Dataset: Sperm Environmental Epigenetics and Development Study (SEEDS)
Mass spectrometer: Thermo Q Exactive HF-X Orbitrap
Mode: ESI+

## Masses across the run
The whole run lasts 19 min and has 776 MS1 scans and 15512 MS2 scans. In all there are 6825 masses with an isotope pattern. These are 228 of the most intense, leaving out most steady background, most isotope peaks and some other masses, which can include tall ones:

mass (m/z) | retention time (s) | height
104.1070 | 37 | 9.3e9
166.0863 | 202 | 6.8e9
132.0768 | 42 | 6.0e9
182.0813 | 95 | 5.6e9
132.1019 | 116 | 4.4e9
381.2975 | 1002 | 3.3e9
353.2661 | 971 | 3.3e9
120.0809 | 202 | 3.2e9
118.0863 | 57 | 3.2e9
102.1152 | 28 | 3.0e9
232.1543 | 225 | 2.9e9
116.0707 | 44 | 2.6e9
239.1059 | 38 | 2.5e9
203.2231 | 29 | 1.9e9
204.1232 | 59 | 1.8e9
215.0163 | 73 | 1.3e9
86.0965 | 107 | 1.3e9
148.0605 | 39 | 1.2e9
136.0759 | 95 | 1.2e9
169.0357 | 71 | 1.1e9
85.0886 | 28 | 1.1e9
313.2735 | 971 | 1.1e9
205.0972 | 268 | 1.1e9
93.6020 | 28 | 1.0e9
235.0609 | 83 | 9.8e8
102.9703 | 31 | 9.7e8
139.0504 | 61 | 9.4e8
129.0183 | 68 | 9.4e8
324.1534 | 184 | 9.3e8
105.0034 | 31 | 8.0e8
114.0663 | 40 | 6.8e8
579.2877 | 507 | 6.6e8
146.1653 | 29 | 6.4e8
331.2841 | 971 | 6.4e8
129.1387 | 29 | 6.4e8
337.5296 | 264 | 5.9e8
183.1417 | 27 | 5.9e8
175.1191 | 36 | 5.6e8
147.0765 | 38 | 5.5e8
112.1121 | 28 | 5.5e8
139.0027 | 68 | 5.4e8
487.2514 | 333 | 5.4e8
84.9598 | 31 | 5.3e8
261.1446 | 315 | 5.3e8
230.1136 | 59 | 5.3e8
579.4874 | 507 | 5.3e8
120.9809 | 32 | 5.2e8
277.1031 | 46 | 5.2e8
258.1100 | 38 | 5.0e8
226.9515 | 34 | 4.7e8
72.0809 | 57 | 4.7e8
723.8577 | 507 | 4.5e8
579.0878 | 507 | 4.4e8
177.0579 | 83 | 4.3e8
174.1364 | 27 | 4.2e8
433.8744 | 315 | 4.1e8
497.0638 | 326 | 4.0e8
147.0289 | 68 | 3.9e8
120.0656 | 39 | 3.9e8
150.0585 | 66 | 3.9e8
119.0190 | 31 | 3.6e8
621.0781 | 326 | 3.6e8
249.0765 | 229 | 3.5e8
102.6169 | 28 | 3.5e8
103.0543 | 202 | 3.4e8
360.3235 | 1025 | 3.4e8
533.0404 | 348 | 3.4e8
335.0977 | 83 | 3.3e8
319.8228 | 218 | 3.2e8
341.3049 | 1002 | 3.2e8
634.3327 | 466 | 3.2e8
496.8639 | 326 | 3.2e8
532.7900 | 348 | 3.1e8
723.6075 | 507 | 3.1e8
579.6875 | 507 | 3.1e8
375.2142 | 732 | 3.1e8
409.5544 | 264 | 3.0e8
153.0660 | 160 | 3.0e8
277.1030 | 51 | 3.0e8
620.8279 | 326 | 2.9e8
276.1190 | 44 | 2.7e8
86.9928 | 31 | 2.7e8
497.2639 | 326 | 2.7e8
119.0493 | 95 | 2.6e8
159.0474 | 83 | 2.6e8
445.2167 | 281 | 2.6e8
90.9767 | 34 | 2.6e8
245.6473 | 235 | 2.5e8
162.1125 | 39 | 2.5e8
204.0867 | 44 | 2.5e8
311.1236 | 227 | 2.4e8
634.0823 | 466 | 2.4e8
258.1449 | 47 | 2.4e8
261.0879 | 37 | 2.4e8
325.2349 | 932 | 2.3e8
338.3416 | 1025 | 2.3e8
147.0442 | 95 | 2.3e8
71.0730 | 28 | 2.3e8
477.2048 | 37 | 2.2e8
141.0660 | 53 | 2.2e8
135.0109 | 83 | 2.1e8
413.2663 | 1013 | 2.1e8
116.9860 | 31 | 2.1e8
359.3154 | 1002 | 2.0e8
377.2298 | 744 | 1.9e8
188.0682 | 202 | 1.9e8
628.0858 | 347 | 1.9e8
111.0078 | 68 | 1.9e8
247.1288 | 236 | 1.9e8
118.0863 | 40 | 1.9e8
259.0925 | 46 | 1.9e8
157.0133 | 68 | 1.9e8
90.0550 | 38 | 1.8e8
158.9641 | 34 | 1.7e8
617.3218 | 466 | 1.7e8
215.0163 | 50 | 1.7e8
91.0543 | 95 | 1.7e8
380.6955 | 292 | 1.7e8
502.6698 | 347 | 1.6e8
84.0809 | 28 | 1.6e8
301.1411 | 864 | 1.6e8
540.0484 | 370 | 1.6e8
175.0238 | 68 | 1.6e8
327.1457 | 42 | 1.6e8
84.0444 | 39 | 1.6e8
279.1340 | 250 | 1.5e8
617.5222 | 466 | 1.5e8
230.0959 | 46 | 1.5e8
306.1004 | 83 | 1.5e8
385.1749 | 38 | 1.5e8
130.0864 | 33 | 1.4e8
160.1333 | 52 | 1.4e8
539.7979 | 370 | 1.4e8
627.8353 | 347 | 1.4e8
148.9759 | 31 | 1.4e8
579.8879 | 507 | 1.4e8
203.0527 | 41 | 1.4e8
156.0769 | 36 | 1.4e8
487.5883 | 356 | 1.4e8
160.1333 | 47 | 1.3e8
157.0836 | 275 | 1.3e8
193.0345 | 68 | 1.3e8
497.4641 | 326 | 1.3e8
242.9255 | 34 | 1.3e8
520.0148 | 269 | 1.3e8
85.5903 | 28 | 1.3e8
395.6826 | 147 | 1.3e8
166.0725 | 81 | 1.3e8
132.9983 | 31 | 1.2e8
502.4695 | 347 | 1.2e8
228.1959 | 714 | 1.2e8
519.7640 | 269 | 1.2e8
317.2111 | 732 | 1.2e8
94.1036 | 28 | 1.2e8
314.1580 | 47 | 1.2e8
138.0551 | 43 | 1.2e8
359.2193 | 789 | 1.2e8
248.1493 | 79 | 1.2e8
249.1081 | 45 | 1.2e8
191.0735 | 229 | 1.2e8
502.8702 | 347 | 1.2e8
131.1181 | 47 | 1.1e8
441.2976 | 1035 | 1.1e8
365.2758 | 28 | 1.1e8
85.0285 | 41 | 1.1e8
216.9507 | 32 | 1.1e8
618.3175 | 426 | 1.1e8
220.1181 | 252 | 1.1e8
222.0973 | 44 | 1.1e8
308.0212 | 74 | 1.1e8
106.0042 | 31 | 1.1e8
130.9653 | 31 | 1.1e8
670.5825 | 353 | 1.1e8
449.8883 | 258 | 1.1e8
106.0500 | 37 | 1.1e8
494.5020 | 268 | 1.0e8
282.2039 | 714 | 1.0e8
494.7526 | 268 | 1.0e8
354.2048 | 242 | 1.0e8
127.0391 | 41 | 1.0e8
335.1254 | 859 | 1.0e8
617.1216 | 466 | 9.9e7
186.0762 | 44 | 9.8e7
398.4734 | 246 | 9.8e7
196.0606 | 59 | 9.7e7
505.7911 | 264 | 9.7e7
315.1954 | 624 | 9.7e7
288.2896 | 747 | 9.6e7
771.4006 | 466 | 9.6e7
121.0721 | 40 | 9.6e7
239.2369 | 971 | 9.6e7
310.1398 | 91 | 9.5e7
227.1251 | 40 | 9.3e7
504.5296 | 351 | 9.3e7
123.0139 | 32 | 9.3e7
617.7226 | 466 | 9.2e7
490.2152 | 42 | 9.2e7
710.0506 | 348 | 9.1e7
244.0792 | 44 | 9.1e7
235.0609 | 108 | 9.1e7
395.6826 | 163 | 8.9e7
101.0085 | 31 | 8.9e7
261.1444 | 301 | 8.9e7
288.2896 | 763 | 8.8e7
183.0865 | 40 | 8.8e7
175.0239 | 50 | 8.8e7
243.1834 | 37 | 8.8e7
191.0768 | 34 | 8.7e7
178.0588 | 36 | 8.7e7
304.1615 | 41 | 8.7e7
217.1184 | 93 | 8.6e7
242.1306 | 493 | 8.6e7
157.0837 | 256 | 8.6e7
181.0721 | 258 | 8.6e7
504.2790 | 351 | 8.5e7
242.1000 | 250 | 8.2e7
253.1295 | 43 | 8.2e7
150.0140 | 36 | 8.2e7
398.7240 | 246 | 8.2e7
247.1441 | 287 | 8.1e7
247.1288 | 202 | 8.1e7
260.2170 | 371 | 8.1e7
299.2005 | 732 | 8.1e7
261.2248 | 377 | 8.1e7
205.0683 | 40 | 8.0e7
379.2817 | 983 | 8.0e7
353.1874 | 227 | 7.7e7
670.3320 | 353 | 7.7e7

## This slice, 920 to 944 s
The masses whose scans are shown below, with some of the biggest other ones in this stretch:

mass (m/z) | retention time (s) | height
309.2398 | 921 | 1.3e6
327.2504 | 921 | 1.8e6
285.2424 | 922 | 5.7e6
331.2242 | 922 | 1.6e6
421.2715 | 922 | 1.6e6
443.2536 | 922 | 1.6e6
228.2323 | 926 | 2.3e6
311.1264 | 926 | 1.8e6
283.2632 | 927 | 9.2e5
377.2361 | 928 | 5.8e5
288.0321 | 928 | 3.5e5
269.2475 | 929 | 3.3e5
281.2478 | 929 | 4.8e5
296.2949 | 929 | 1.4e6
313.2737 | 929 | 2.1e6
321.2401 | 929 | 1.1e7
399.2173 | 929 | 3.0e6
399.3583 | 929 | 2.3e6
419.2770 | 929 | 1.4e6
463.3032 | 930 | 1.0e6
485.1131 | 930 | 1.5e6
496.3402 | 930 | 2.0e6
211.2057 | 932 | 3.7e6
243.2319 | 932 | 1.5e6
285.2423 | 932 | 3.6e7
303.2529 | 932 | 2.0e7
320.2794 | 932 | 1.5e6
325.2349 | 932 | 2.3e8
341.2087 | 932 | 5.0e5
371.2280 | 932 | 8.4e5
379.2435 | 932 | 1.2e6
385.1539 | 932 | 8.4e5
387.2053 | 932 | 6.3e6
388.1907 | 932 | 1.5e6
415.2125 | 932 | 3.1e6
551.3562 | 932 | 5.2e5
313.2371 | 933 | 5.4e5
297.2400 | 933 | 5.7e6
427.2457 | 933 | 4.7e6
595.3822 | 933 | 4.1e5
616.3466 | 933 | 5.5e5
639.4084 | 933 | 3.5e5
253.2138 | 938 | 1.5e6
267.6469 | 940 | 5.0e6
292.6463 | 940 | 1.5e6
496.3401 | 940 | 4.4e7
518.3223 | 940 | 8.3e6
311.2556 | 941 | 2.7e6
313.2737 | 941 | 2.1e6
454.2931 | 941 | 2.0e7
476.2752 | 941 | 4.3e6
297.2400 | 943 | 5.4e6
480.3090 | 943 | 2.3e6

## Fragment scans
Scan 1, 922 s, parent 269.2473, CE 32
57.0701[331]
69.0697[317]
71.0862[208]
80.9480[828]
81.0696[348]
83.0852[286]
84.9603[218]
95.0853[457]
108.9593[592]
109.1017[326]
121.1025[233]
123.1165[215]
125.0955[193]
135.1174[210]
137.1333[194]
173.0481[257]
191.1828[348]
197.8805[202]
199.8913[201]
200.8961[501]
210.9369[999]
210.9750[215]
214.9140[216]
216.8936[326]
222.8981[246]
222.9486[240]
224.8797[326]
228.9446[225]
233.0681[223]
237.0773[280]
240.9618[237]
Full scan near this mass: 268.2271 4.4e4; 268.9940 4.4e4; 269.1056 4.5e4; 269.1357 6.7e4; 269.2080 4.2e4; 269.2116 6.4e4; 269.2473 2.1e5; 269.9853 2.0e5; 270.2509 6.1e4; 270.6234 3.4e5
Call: Ion formula probably C17H33O2+. A better scan would help confirm this. Much of the strong signal is not assigned to this ion. The spectrum may be mixed.

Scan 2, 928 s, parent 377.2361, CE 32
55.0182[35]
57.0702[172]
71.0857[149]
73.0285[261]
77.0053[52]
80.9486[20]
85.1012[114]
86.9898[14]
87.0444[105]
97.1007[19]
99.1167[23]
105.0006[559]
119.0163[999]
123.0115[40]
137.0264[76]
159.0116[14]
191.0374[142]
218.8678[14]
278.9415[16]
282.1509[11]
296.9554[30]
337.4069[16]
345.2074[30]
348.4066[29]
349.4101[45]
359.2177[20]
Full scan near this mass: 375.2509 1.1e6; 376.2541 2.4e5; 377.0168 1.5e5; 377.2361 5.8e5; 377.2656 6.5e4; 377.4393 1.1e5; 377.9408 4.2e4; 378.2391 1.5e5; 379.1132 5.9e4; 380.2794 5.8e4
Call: C19H37O5S+; most likely C19H36O5S as [M+H]+. No structure assigned. (p = 0.89). Likely class: Carboxylic acids and derivatives.
Annotated peaks: 57.0702: C4H9+; 71.0857: C5H11+; 73.0285: C3H5O2+; 77.0053: C2H5OS+; 85.1012: C6H13+; 87.0444: C4H7O2+; 105.0006: C3H5O2S+; 119.0163: C4H7O2S+; 123.0115: C3H7O3S+; 137.0264: C4H9O3S+; 191.0374: C7H11O4S+

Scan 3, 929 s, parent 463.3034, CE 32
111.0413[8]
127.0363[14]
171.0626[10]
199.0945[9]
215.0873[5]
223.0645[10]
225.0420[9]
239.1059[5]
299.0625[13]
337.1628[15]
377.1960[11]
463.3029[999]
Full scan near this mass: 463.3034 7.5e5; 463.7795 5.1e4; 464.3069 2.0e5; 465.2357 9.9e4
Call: C25H44NaO6+; most likely C25H44O6 as [M+Na]+. No structure assigned. (p = 0.98). Likely class: Benzene and substituted derivatives.
Annotated peaks: 111.0413: C4H8NaO2+; 127.0363: C4H8NaO3+; 171.0626: C6H12NaO4+; 199.0945: C8H16NaO4+; 337.1628: C16H26NaO6+; 463.3029: C25H44NaO6+ (precursor)
Candidates for C25H44O6 [M+Na]+, with the chance of each: CCCCCCC(C)(C)c1ccc(OCCOCCOCCOCCOCCO)cc1, p=0.17; CCC(C)(C)CC(C)(C)c1ccc(OCCOCCOCCOCCOCCO)cc1 (in silico), p=0.03; something else, p=0.80

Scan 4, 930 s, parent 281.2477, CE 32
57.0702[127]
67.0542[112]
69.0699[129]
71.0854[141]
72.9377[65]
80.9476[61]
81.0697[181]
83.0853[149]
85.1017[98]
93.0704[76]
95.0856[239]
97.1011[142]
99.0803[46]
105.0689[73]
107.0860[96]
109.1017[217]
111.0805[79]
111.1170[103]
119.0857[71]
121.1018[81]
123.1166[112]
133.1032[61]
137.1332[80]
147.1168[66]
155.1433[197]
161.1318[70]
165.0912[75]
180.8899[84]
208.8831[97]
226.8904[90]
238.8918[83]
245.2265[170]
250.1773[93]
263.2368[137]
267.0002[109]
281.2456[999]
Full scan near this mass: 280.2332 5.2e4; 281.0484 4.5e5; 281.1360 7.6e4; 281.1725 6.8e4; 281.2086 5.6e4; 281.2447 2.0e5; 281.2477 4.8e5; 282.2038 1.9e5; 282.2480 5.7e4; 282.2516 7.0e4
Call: C18H32O2, [M+H]+: FA 18:2 or an isomer (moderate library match). Belongs to fatty acid.
Annotated peaks: 57.0702: C4H9+; 67.0542: C5H7+; 69.0699: C5H9+; 71.0854: C5H11+; 81.0697: C6H9+; 83.0853: C6H11+; 85.1017: C6H13+; 93.0704: C7H9+; 95.0856: C7H11+; 97.1011: C7H13+; 99.0803: C6H11O+; 107.0860: C8H11+; 109.1017: C8H13+; 111.0805: C7H11O+; 111.1170: C8H15+; 119.0857: C9H11+; 121.1018: C9H13+; 123.1166: C9H15+; 137.1332: C10H17+; 147.1168: C11H15+; 245.2265: C18H29+; 263.2368: C18H31O+; 281.2456: C18H33O2+ (precursor)

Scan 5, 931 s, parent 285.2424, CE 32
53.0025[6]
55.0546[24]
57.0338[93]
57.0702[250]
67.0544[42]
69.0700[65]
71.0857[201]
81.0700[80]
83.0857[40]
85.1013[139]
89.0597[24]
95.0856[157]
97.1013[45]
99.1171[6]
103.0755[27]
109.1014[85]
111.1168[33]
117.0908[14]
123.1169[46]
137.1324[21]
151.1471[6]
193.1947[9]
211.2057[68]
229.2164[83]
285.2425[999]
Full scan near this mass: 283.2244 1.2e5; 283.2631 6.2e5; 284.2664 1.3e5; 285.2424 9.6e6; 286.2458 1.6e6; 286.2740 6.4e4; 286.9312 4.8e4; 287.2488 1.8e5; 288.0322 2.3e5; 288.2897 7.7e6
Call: Ion formula C17H33O3+; adduct and structure open. (p = 1.00). Likely class: Glycerolipids.
Annotated peaks: 55.0546: C4H7+; 57.0338: C3H5O+; 57.0702: C4H9+; 67.0544: C5H7+; 69.0700: C5H9+; 71.0857: C5H11+; 81.0700: C6H9+; 83.0857: C6H11+; 85.1013: C6H13+; 95.0856: C7H11+; 97.1013: C7H13+; 103.0755: C5H11O2+; 109.1014: C8H13+; 111.1168: C8H15+; 117.0908: C6H13O2+; 123.1169: C9H15+; 137.1324: C10H17+; 211.2057: C14H27O+; 229.2164: C14H29O2+; 285.2425: C17H33O3+ (precursor)

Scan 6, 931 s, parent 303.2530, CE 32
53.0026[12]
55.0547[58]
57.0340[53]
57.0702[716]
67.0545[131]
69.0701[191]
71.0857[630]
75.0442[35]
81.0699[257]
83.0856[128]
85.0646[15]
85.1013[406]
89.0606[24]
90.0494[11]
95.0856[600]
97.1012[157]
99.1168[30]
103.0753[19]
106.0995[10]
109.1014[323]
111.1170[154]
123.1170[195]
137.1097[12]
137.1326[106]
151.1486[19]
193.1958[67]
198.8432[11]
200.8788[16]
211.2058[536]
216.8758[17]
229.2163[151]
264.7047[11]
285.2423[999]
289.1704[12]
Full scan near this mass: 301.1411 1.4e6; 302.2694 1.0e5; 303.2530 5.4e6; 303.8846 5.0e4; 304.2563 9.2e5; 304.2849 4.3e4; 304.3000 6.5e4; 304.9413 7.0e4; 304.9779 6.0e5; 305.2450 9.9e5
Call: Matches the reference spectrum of MG 14:0: C17H34O4, ion [M+H]+. Compound class: monoacylglycerol.
Annotated peaks: 55.0547: C4H7+; 57.0340: C3H5O+; 57.0702: C4H9+; 67.0545: C5H7+; 69.0701: C5H9+; 71.0857: C5H11+; 75.0442: C3H7O2+; 81.0699: C6H9+; 83.0856: C6H11+; 85.0646: C5H9O+; 85.1013: C6H13+; 95.0856: C7H11+; 97.1012: C7H13+; 99.1168: C7H15+; 103.0753: C5H11O2+; 109.1014: C8H13+; 111.1170: C8H15+; 123.1170: C9H15+; 137.1326: C10H17+; 151.1486: C11H19+; 193.1958: C14H25+; 211.2058: C14H27O+; 229.2163: C14H29O2+; 285.2423: C17H33O3+

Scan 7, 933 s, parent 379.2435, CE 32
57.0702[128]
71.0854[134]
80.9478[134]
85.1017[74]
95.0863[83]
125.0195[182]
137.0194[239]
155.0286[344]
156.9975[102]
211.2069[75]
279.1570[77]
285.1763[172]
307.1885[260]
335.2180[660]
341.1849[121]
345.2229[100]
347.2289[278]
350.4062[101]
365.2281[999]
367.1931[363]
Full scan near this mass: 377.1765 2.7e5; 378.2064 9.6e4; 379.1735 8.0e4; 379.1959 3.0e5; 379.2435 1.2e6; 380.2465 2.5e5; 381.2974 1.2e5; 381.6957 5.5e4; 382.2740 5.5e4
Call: Fragments with one fitting formula: 85.1017 C6H13+, 71.0854 C5H11+, 57.0702 C4H9+.

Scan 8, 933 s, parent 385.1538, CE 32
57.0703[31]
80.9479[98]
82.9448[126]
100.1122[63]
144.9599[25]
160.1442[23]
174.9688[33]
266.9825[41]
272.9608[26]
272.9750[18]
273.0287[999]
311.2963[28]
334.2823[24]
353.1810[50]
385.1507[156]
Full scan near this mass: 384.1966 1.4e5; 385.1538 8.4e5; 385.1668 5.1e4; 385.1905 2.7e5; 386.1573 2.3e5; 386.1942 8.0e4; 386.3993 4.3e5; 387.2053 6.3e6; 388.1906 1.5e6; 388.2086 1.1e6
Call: [M+Na]+ of C20H27O4P, probably 2-Ethylhexyl diphenyl phosphate, CCCCC(CC)COP(=O)(Oc1ccccc1)Oc1ccccc1. (p = 0.86).
Annotated peaks: 273.0287: C12H11NaO4P+; 385.1507: C20H27NaO4P+ (precursor)
Candidates for C20H27O4P [M+Na]+, with the chance of each: 2-Ethylhexyl diphenyl phosphate, CCCCC(CC)COP(=O)(Oc1ccccc1)Oc1ccccc1, p=0.86; something else, p=0.14

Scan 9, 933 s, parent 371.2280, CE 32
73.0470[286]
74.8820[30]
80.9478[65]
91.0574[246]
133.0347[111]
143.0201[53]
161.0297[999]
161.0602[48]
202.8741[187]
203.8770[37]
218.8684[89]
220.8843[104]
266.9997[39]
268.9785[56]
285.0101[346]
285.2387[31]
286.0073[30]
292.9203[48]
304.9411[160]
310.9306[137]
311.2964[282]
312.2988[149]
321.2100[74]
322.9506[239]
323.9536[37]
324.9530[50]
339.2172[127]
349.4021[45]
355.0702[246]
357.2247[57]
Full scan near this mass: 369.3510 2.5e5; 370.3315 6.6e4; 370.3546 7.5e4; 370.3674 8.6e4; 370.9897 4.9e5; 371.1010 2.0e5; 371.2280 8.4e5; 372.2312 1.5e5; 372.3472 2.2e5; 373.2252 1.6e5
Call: Ion formula probably C16H35O9+. The call may need more than this one scan. Much of the strong signal is not assigned to this ion.

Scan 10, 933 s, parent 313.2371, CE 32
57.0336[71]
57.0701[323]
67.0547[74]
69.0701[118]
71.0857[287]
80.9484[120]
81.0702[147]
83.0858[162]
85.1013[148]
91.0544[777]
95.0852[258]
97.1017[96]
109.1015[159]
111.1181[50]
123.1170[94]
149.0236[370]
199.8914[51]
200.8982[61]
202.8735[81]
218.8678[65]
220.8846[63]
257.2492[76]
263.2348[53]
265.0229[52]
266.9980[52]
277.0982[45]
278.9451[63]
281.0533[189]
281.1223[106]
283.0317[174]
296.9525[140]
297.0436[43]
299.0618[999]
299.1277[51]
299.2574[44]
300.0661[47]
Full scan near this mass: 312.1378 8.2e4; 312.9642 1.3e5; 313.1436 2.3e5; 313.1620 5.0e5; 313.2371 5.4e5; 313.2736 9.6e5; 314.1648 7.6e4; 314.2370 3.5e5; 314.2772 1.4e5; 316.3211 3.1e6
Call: Fragments with one fitting formula: 123.1170 C9H15+, 109.1015 C8H13+, 97.1017 C7H13+, 95.0852 C7H11+, 91.0544 C7H7+, 85.1013 C6H13+, 83.0858 C6H11+, 81.0702 C6H9+, 71.0857 C5H11+, 69.0701 C5H9+, 67.0547 C5H7+, 57.0701 C4H9+, 57.0336 C3H5O+. The spectrum may be mixed.

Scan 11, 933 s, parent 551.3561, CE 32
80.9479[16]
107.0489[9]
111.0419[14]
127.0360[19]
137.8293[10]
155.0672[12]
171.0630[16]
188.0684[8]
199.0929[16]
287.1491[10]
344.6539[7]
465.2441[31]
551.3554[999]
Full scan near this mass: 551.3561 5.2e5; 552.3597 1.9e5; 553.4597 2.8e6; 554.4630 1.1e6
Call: C29H52NaO8+; most likely C29H52O8 as [M+Na]+. No structure assigned. (p = 0.92). Likely class: Benzene and substituted derivatives. A better scan would help confirm this.
Annotated peaks: 107.0489: C7H7O+; 111.0419: C4H8NaO2+; 127.0360: C4H8NaO3+; 155.0672: C6H12NaO3+; 171.0630: C6H12NaO4+; 287.1491: C14H23O6+; 551.3554: C29H52NaO8+ (precursor)
Candidates for C29H52O8 [M+Na]+, with the chance of each: CCCCCCC(C)(C)c1ccc(OCCOCCOCCOCCOCCOCCOCCO)cc1, p=0.44; CCC(C)(C)CC(C)(C)c1ccc(OCCOCCOCCOCCOCCOCCOCCO)cc1 (in silico), p=0.03; something else, p=0.53

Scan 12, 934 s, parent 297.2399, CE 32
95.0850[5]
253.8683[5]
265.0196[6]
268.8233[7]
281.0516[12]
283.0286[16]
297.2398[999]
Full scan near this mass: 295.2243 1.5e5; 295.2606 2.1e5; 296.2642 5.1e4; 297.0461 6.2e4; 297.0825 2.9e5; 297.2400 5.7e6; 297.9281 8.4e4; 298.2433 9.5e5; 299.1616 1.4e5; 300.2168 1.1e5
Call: Reads as siloxane background ion. A better scan would help confirm this. (p = 0.93)

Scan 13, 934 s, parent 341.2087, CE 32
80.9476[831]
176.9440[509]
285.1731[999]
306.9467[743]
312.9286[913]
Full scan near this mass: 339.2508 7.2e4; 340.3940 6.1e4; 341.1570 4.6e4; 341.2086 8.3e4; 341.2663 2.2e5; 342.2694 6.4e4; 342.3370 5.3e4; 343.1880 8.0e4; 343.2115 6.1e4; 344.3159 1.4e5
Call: Elutes with scan 6, and together they fit one molecule, C17H34O4, as [M+H]+ there and [M+K]+ here. The ion is then C17H34KO4+.

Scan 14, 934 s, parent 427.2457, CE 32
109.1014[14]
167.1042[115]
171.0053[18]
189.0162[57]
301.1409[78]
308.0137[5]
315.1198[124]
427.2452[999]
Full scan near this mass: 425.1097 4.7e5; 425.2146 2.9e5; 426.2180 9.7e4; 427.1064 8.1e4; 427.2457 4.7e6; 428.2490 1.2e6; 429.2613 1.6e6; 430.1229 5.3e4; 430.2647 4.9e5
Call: C24H36NaO5+; most likely C24H36O5 as [M+Na]+. No structure assigned. (p = 0.98). Likely class: Benzene and substituted derivatives.
Annotated peaks: 109.1014: C8H13+; 167.1042: C8H16NaO2+; 189.0162: C8H6NaO4+; 301.1409: C16H22NaO4+; 315.1198: C16H20NaO5+; 427.2452: C24H36NaO5+ (precursor)
Candidates for C24H36O5 [M+Na]+, with the chance of each: CCCCC(CC)COC(=O)c1ccccc1C(=O)OCC(CC)CCC(C)=O (in silico), p=0.08; 2-O-octanoyl 1-O-octyl benzene-1,2-dicarboxylate, CCCCCCCCOC(=O)c1ccccc1C(=O)OC(=O)CCCCCCC, p=0.05; something else, p=0.87

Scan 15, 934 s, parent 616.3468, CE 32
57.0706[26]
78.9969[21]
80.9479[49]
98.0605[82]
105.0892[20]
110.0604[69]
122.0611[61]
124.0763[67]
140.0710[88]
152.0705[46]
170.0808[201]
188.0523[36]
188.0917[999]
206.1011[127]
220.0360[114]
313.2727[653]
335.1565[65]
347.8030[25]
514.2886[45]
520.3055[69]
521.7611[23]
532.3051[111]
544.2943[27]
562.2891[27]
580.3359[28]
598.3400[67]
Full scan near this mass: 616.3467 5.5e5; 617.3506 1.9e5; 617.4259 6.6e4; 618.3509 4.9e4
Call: C27H55NO12P+; most likely C27H54NO12P as [M+H]+. No structure assigned. (p = 0.78). Likely class: Glycerophospholipids.
Annotated peaks: 98.0605: C5H8NO+; 110.0604: C6H8NO+; 122.0611: C7H8NO+; 124.0763: C7H10NO+; 140.0710: C7H10NO2+; 152.0705: C8H10NO2+; 170.0808: C8H12NO3+; 188.0917: C8H14NO4+; 220.0360: C11H8O5+•; 520.3055: C25H47NO8P+; 532.3051: C26H47NO8P+
Candidates for C27H54NO12P [M+H]+, with the chance of each: CCCCCCCCCCCCCCCC(=O)OCC(O)COP(=O)(O)OCCNCC1(O)OCC(O)C(O)C1O, p=0.34; CCCCCCCCCCCCCCCC(=O)OC(CO)COP(=O)(O)OCCNCC1(O)OCC(O)C(O)C1O, p=0.12; something else, p=0.54

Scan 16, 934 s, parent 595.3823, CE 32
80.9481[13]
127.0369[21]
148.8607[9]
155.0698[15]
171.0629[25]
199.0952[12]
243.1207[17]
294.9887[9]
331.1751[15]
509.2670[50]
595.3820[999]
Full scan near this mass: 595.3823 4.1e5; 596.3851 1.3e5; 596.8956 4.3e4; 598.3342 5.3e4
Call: C31H56NaO9+; most likely C31H56O9 as [M+Na]+. No structure assigned. (p = 0.94). Likely class: Benzene and substituted derivatives.
Annotated peaks: 127.0369: C4H8NaO3+; 155.0698: C8H11O3+; 171.0629: C6H12NaO4+; 199.0952: C8H16NaO4+; 243.1207: C10H20NaO5+; 331.1751: C16H27O7+; 595.3820: C31H56NaO9+ (precursor)
Candidates for C31H56O9 [M+Na]+, with the chance of each: CCCCCCC(C)(C)c1ccc(OCCOCCOCCOCCOCCOCCOCCOCCO)cc1, p=0.34; CCC(C)(C)CC(C)(C)c1ccc(OCCOCCOCCOCCOCCOCCOCCOCCO)cc1 (in silico), p=0.03; something else, p=0.63

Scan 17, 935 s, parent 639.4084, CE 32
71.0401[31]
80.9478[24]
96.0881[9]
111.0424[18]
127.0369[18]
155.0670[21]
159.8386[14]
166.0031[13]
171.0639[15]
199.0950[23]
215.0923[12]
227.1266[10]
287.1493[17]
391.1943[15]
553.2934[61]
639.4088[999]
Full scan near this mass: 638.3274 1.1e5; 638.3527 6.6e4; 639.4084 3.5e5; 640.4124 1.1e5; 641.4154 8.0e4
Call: C33H60NaO10+; most likely C33H60O10 as [M+Na]+. No structure assigned. A better scan would help confirm this. (p = 0.85).
Annotated peaks: 111.0424: C4H8NaO2+; 127.0369: C4H8NaO3+; 155.0670: C6H12NaO3+; 171.0639: C6H12NaO4+; 199.0950: C8H16NaO4+; 215.0923: C10H15O5+; 227.1266: C10H20NaO4+; 287.1493: C14H23O6+; 391.1943: C16H32NaO9+; 639.4088: C33H60NaO10+ (precursor)

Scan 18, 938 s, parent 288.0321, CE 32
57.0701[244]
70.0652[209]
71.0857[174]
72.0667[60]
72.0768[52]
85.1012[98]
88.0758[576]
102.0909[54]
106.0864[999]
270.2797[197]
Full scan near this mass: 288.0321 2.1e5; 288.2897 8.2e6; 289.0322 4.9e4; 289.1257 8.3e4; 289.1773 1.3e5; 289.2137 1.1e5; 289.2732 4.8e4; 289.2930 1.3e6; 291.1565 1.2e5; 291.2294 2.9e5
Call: Fragments with one fitting formula: 85.1012 C6H13+, 71.0857 C5H11+, 70.0652 C4H8N+, 57.0701 C4H9+. The spectrum may be mixed.

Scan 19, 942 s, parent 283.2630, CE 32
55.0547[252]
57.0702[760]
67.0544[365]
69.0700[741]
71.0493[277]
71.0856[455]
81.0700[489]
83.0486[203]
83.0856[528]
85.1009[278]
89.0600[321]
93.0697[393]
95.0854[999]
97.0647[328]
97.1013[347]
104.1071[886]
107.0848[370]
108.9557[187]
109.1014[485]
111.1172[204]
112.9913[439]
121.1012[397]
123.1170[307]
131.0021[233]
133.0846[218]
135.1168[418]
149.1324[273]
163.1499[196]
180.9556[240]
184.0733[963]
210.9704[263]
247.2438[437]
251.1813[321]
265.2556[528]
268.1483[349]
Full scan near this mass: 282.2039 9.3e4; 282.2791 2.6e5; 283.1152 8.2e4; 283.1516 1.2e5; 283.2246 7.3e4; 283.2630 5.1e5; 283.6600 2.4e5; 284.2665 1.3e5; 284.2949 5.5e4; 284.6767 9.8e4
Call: Fragments with one fitting formula: 123.1170 C9H15+, 111.1172 C8H15+, 109.1014 C8H13+, 97.1013 C7H13+, 97.0647 C6H9O+, 95.0854 C7H11+, 89.0600 C4H9O2+, 85.1009 C6H13+, 83.0856 C6H11+, 81.0700 C6H9+, 71.0856 C5H11+, 71.0493 C4H7O+, 69.0700 C5H9+, 67.0544 C5H7+, 57.0702 C4H9+, 55.0547 C4H7+. The spectrum may be mixed.

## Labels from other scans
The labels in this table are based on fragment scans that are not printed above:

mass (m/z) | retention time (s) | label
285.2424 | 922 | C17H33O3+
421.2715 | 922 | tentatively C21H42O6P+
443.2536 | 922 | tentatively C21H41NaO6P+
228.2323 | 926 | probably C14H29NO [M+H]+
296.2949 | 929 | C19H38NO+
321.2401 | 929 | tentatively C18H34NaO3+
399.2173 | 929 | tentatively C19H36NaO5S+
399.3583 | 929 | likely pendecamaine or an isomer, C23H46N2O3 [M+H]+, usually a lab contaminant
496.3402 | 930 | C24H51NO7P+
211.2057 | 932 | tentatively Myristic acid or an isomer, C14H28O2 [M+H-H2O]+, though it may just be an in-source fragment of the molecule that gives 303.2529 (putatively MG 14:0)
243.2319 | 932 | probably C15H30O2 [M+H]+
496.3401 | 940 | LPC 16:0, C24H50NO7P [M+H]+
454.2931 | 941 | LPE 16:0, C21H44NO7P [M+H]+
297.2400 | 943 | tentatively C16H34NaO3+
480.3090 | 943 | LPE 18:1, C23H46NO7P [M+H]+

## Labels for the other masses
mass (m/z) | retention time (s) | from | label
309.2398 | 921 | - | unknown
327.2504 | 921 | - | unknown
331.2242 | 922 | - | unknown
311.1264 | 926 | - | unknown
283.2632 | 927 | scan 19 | unknown
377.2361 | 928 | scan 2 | probably C19H36O5S [M+H]+
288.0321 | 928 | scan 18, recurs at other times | unknown (perhaps background, or a peak's tail)
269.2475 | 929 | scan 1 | tentatively C17H33O2+ (the spectrum may be mixed)
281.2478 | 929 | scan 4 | tentatively FA 18:2 or an isomer, C18H32O2 [M+H]+
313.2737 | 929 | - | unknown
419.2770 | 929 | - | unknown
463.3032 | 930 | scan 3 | probably C25H44O6 [M+Na]+
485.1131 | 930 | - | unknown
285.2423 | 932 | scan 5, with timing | probably [M+H-H2O]+ of the molecule that gives 303.2529 (putatively MG 14:0)
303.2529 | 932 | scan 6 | putatively MG 14:0, C17H34O4 [M+H]+
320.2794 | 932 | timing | probably [M+NH4]+ of the molecule that gives 303.2529 (putatively MG 14:0)
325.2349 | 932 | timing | probably [M+Na]+ of the molecule that gives 303.2529 (putatively MG 14:0)
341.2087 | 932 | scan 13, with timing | probably [M+K]+ of the molecule that gives 303.2529 (putatively MG 14:0)
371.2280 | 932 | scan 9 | tentatively C16H35O9+ (the spectrum may be mixed)
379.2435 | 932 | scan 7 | unknown
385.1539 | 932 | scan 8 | likely 2-Ethylhexyl diphenyl phosphate, C20H27O4P [M+Na]+, usually a lab contaminant
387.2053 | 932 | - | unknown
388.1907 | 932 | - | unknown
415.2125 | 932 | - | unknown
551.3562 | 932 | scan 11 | probably C29H52O8 [M+Na]+
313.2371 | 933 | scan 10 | unknown
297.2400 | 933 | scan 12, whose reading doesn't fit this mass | unknown
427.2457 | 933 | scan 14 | probably C24H36O5 [M+Na]+
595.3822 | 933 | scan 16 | probably C31H56O9 [M+Na]+
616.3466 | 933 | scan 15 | probably C27H54NO12P [M+H]+
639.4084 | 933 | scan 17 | probably C33H60O10 [M+Na]+
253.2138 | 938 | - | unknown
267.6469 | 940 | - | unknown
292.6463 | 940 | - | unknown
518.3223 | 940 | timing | probably [M+Na]+ of the molecule that gives 496.3401 (LPC 16:0)
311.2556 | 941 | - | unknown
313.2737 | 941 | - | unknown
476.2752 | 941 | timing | probably [M+Na]+ of the molecule that gives 454.2931 (LPE 16:0)

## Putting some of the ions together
- At 932 s, 5 masses probably come from one molecule, putatively MG 14:0 (C17H34O4): 303.2529 [M+H]+, 325.2349 [M+Na]+, 320.2794 [M+NH4]+, 341.2087 [M+K]+ and 285.2423 [M+H-H2O]+.
- At 940 s, 2 masses probably come from one molecule, LPC 16:0 (C24H50NO7P): 496.3401 [M+H]+ and 518.3223 [M+Na]+.
- At 941 s, 2 masses probably come from one molecule, LPE 16:0 (C21H44NO7P): 454.2931 [M+H]+ and 476.2752 [M+Na]+.